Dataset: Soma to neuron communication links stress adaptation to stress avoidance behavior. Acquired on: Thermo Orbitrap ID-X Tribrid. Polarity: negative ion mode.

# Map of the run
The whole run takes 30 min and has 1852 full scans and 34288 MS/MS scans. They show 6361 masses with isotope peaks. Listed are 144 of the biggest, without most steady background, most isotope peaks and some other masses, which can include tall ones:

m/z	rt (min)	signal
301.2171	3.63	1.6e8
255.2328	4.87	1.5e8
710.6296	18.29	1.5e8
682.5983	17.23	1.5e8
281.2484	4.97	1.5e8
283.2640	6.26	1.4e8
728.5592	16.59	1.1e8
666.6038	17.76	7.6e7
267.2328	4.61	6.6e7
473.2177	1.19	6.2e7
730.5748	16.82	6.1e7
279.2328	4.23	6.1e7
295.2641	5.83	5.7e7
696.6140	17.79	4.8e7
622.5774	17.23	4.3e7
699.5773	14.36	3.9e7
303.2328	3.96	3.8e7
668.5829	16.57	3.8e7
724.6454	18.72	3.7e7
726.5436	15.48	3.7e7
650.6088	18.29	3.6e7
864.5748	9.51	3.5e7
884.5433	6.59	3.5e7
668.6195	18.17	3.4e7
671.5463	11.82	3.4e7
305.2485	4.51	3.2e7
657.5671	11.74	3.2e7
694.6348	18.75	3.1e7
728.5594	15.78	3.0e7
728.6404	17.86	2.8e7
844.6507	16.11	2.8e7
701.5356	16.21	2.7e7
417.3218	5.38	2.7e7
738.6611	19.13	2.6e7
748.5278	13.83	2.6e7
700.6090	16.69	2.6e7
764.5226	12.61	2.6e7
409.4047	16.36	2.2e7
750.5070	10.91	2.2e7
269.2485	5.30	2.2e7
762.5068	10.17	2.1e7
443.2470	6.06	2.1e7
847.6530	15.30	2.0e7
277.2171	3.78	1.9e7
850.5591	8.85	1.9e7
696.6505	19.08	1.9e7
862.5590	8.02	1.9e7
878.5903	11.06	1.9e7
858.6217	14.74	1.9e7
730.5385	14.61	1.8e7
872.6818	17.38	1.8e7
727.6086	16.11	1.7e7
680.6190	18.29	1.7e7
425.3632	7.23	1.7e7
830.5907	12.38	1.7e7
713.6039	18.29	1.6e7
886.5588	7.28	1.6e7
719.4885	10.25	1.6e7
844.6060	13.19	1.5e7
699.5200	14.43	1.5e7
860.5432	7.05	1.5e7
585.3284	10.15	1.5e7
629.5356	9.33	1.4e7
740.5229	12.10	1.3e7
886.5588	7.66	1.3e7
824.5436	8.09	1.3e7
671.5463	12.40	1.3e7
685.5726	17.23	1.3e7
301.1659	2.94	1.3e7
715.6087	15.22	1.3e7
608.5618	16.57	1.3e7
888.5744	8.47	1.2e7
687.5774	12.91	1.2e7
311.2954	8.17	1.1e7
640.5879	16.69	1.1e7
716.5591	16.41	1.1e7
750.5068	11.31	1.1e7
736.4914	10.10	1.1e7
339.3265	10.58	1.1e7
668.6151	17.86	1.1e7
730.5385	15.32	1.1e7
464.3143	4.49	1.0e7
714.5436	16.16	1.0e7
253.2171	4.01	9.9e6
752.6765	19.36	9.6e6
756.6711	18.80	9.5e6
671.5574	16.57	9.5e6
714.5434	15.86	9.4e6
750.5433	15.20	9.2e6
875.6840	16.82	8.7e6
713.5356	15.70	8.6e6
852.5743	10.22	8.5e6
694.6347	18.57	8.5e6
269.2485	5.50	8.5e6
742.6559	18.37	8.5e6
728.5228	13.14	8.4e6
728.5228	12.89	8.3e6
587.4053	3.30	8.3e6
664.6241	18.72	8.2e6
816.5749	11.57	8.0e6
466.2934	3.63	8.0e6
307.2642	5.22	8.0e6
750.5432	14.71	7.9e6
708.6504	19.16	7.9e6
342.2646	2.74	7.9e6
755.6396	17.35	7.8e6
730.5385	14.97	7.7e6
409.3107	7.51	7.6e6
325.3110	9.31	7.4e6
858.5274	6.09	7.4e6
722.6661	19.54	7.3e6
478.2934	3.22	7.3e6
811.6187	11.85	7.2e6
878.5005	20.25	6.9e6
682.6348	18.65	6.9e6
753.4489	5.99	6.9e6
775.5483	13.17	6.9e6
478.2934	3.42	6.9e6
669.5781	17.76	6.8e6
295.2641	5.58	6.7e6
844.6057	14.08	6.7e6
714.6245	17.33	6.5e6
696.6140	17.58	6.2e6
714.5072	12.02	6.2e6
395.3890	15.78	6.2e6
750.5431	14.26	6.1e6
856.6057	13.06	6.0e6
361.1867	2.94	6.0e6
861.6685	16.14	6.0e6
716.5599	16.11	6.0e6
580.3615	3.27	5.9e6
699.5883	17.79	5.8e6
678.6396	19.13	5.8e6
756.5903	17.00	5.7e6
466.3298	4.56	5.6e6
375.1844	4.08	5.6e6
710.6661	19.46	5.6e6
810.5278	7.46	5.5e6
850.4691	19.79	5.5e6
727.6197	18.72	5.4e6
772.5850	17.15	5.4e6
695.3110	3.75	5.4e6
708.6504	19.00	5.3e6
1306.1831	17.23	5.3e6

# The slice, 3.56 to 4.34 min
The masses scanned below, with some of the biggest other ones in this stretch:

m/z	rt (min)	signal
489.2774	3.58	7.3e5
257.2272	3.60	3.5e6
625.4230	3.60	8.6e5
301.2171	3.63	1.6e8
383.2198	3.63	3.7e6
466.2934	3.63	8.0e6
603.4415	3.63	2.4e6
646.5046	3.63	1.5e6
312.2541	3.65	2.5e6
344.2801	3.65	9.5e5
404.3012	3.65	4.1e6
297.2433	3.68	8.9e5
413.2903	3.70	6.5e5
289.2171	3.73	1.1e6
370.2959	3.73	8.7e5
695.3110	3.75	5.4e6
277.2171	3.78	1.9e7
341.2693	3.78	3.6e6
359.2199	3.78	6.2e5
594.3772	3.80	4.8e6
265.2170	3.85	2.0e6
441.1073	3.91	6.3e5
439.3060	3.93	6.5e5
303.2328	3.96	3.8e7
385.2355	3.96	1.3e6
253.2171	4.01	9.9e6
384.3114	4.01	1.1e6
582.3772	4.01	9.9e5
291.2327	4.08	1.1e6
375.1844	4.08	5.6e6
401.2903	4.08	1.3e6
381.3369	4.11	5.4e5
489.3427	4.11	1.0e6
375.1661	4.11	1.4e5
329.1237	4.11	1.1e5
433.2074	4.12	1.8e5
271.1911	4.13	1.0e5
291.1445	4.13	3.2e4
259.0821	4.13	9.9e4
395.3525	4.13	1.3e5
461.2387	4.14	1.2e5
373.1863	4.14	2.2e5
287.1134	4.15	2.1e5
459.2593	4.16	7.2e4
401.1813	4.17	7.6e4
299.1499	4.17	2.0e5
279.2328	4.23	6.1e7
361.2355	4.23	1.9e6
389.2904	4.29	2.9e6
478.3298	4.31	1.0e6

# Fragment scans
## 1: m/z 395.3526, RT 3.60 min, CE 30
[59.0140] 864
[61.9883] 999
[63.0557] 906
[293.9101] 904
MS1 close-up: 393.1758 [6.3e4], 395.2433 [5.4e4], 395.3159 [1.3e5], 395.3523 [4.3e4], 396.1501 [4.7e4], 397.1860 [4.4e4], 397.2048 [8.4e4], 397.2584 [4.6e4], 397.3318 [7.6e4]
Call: Best ion formula, uncertain: C25H47O3-. Another ion of the same compound would help confirm this. The spectrum may be mixed.

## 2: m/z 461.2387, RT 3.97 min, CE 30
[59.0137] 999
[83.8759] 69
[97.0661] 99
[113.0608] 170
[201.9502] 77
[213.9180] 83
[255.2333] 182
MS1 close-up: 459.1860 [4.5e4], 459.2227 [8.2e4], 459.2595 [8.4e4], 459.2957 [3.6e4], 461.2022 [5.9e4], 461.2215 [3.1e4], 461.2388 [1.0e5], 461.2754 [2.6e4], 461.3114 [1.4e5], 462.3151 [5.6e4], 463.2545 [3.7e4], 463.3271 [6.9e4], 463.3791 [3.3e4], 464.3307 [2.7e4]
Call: Composition C22H37O10-; not identified further. A better scan would help confirm this. (p = 0.94) The spectrum may be mixed.
Fragment ions: 59.0137 = C2H3O2- | 97.0661 = C6H9O- | 113.0608 = C6H9O2- | 255.2333 = C16H31O2-

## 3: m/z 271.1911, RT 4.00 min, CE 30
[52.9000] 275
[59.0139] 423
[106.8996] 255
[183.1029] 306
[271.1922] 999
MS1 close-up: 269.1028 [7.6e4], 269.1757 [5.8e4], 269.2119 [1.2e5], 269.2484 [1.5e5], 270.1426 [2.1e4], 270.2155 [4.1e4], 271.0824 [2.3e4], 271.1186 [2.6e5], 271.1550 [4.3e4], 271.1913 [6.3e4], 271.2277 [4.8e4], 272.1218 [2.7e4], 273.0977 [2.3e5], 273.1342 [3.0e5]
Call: Composition C15H27O4-; not identified further. (p = 0.98).
Fragment ions: 59.0139 = C2H3O2- | 183.1029 = C10H15O3- (loss of C5H12O) | 271.1922 = precursor

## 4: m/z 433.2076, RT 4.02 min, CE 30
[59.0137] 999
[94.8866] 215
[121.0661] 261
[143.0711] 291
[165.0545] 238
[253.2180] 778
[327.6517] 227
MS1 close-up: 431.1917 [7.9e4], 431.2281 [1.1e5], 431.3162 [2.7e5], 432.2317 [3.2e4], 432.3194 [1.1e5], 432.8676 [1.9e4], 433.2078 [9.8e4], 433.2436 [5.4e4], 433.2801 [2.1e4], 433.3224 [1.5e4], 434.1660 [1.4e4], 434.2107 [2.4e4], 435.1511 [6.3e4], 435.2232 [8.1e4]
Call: Composition C20H33O10-; not identified further. A better scan would help confirm this. (p = 0.93) The spectrum may be mixed.
Fragment ions: 59.0137 = C2H3O2- | 121.0661 = C8H9O- | 143.0711 = C7H11O3- | 253.2180 = C16H29O2-

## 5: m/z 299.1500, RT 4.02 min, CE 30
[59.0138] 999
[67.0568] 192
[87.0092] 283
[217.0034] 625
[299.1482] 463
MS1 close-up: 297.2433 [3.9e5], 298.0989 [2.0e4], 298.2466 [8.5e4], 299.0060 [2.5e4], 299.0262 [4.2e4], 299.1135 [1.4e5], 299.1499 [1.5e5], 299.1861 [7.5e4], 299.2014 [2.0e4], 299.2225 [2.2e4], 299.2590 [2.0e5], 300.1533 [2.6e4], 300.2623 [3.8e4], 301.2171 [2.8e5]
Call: Composition C15H23O6-; not identified further. Another ion of the same compound would help confirm this. (p = 0.92).
Fragment ions: 59.0138 = C2H3O2- | 87.0092 = C3H3O3- | 299.1482 = precursor

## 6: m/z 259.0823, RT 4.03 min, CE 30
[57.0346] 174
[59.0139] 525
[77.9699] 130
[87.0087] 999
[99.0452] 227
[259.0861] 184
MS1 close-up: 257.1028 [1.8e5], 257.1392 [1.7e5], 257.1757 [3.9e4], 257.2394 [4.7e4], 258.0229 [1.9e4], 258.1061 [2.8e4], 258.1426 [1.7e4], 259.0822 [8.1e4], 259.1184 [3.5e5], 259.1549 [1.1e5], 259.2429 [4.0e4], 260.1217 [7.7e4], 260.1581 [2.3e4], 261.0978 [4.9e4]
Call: Composition C11H15O7-; not identified further. (p = 0.99).
Fragment ions: 57.0346 = C3H5O- | 59.0139 = C2H3O2- | 87.0087 = C3H3O3- | 99.0452 = C5H7O2-

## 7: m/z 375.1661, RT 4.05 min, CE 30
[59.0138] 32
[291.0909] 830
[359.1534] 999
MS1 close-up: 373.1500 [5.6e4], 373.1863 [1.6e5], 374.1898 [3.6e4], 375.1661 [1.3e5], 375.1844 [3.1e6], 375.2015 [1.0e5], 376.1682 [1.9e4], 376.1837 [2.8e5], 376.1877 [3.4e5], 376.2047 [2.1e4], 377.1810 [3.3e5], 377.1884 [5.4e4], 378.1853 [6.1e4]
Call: Best ion formula, uncertain: C17H27O9-. Another ion of the same compound would help confirm this. Some main peaks are unassigned, so the spectrum may be mixed. The spectrum may be mixed.

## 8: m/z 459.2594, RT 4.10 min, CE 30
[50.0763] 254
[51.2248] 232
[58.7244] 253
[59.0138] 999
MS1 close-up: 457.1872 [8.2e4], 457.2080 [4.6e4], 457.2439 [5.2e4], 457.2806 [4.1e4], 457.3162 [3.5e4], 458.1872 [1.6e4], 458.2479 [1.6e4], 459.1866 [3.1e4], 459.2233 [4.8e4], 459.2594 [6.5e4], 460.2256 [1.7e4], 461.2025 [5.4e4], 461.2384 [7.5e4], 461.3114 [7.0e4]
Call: Best ion formula, uncertain: C23H39O9-. Another ion of the same compound would help confirm this. (p = 0.74) The spectrum may be mixed.
Fragment ions: 59.0138 = C2H3O2-

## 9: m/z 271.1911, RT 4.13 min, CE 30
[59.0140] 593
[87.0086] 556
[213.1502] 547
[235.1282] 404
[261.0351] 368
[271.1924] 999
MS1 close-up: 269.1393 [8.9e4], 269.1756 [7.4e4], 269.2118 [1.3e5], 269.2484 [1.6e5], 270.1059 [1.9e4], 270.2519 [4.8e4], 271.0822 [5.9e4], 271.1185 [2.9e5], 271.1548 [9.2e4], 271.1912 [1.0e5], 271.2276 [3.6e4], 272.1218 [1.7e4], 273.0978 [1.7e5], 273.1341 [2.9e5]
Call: Composition C15H27O4-; not identified further. (p = 0.98).
Fragment ions: 59.0140 = C2H3O2- | 87.0086 = C3H3O3- | 213.1502 = C12H21O3- (loss of C3H6O) | 271.1924 = precursor

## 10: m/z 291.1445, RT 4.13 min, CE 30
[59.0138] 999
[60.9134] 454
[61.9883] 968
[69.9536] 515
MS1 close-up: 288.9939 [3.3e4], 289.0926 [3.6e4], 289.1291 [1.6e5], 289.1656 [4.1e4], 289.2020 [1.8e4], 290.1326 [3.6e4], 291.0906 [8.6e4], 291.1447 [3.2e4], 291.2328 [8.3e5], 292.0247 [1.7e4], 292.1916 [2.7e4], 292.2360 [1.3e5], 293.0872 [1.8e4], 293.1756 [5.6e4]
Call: Best ion formula, uncertain: C13H23O7-. The spectrum may be mixed.

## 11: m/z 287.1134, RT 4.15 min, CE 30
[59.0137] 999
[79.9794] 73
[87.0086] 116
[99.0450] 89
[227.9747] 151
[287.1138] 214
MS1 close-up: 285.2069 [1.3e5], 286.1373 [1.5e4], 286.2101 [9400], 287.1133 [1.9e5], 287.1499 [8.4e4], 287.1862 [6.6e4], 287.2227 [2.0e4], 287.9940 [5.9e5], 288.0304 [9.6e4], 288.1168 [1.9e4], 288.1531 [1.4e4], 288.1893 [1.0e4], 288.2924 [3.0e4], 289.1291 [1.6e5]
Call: Best ion formula, uncertain: C13H19O7-. (p = 0.56).
Fragment ions: 59.0137 = C2H3O2- | 87.0086 = C3H3O3- | 99.0450 = C5H7O2- | 287.1138 = precursor

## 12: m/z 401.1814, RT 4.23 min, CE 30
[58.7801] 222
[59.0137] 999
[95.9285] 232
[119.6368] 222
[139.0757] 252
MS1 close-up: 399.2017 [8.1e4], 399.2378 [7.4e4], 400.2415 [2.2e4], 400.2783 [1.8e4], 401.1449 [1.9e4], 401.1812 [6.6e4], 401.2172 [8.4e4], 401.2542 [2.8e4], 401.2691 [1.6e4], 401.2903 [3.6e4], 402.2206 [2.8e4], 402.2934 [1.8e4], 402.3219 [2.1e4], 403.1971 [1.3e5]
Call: Best ion formula, uncertain: C19H29O9-. (p = 0.72) The spectrum may be mixed.
Fragment ions: 59.0137 = C2H3O2- | 139.0757 = C8H11O2-

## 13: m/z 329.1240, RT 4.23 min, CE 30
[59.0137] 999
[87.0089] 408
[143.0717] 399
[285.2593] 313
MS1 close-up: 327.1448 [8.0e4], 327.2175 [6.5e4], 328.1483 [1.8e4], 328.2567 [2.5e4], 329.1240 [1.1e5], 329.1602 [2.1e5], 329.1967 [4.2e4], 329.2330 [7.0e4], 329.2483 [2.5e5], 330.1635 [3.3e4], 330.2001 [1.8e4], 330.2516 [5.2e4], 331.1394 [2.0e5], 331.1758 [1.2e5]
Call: Best ion formula, uncertain: C15H21O8-. A better scan would help confirm this. (p = 0.88) The spectrum may be mixed.
Fragment ions: 59.0137 = C2H3O2- | 87.0089 = C3H3O3- | 143.0717 = C7H11O3-

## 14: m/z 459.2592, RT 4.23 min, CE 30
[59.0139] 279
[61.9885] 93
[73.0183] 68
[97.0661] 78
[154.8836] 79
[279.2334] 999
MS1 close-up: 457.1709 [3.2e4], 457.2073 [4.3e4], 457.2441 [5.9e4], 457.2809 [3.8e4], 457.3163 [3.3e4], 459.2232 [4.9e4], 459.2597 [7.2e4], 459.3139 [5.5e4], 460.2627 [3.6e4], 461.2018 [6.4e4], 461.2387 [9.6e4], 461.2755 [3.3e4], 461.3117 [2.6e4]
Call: No formula scored well. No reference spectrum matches. The spectrum may be mixed.

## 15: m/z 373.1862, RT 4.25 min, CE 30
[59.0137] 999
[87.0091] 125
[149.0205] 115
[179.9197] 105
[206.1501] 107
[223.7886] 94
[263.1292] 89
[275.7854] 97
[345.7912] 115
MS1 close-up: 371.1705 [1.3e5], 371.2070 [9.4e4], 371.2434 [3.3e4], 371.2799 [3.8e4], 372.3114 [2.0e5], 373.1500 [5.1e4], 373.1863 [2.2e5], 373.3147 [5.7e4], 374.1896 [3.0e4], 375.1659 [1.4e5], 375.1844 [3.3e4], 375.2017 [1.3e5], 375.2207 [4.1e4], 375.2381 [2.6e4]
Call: Best ion formula, uncertain: C18H29O8-. (p = 0.76).
Fragment ions: 59.0137 = C2H3O2- | 87.0091 = C3H3O3- | 263.1292 = C15H19O4-

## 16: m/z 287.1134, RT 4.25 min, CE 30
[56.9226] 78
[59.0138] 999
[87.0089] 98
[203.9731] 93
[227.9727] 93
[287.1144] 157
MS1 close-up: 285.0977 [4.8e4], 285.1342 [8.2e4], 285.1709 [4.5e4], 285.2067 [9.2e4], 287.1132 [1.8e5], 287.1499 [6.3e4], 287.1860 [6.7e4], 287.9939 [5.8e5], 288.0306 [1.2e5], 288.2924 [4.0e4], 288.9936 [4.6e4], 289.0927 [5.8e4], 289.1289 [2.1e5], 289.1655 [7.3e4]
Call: Best ion formula, uncertain: C13H19O7-. (p = 0.56).
Fragment ions: 59.0138 = C2H3O2- | 87.0089 = C3H3O3- | 287.1144 = precursor

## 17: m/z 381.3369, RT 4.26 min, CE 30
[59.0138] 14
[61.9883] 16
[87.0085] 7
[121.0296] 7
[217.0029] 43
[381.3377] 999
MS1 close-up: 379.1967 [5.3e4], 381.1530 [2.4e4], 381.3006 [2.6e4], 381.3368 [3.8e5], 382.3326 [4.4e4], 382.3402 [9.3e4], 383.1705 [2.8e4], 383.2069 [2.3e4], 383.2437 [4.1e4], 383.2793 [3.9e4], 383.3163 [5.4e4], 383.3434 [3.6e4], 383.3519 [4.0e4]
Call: Composition C24H45O3-; not identified further. A better scan would help confirm this.

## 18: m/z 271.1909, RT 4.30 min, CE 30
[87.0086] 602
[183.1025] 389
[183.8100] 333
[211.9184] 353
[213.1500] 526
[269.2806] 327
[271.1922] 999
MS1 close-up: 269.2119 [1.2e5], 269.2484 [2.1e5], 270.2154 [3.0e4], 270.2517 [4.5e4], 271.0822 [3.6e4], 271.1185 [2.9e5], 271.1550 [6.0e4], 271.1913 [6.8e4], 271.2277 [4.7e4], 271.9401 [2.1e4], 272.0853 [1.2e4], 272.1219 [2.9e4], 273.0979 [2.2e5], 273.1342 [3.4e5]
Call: Best ion formula, uncertain: C15H27O4-. (p = 0.72) The spectrum may be mixed.
Fragment ions: 87.0086 = C3H3O3- | 183.1025 = C10H15O3- (loss of C5H12O) | 213.1500 = C12H21O3- (loss of C3H6O) | 271.1922 = precursor

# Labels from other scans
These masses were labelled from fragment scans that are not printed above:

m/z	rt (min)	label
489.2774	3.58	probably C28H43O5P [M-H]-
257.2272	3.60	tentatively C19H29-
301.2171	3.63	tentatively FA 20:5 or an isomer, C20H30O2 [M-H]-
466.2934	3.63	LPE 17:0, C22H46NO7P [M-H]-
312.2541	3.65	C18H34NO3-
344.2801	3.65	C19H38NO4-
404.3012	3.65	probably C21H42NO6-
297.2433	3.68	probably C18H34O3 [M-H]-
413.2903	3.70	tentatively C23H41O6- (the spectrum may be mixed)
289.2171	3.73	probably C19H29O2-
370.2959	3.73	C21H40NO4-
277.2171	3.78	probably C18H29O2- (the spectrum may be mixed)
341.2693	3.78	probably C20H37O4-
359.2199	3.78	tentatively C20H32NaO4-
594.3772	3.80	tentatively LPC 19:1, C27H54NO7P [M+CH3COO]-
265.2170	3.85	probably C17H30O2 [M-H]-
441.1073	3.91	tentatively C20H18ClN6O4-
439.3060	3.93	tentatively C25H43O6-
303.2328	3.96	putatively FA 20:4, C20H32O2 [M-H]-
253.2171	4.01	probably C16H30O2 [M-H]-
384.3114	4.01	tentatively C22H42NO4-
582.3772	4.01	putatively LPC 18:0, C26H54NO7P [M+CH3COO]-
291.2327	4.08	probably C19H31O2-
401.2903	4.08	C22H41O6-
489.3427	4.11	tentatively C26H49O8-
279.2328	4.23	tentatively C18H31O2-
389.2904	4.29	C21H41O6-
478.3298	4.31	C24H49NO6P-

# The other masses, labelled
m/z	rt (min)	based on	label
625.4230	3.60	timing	probably [2M+Na-2H]- of the molecule that gives 301.2171 (tentatively FA 20:5 or an isomer)
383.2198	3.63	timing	probably [M-H+CH3COONa]- of the molecule that gives 301.2171 (tentatively FA 20:5 or an isomer)
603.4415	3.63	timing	probably [2M-H]- of the molecule that gives 301.2171 (tentatively FA 20:5 or an isomer)
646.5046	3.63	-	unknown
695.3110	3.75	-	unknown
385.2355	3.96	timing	probably [M-H+CH3COONa]- of the molecule that gives 303.2328 (putatively FA 20:4)
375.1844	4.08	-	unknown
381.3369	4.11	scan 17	probably C24H45O3-
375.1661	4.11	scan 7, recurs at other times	tentatively C17H27O9- (the spectrum may be mixed) (perhaps background, or a peak's tail)
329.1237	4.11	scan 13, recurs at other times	tentatively C15H21O8- (the spectrum may be mixed) (perhaps background, or a peak's tail)
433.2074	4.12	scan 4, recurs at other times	probably C20H33O10- (the spectrum may be mixed) (perhaps background, or a peak's tail)
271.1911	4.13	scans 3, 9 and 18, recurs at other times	C15H27O4- (perhaps background, or a peak's tail)
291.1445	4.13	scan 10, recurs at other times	tentatively C13H23O7- (the spectrum may be mixed) (perhaps background, or a peak's tail)
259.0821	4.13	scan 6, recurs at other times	C11H15O7- (perhaps background, or a peak's tail)
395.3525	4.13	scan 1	tentatively C25H47O3- (the spectrum may be mixed)
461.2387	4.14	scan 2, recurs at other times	probably C22H37O10- (the spectrum may be mixed) (perhaps background, or a peak's tail)
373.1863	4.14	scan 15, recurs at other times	tentatively C18H29O8- (perhaps background, or a peak's tail)
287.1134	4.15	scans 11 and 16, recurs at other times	tentatively C13H19O7- (perhaps background, or a peak's tail)
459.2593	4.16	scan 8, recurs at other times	tentatively C23H39O9- (the spectrum may be mixed) (perhaps background, or a peak's tail)
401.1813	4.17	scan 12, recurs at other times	tentatively C19H29O9- (the spectrum may be mixed) (perhaps background, or a peak's tail)
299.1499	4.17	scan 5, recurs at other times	probably C15H23O6- (perhaps background, or a peak's tail)
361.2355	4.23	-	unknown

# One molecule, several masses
- At 3.63 min, 4 masses probably come from one molecule, tentatively FA 20:5 or an isomer (C20H30O2): 301.2171 [M-H]-, 383.2198 [M-H+CH3COONa]-, 603.4415 [2M-H]- and 625.4230 [2M+Na-2H]-.
- At 3.96 min, 2 masses probably come from one molecule, putatively FA 20:4 (C20H32O2): 303.2328 [M-H]- and 385.2355 [M-H+CH3COONa]-.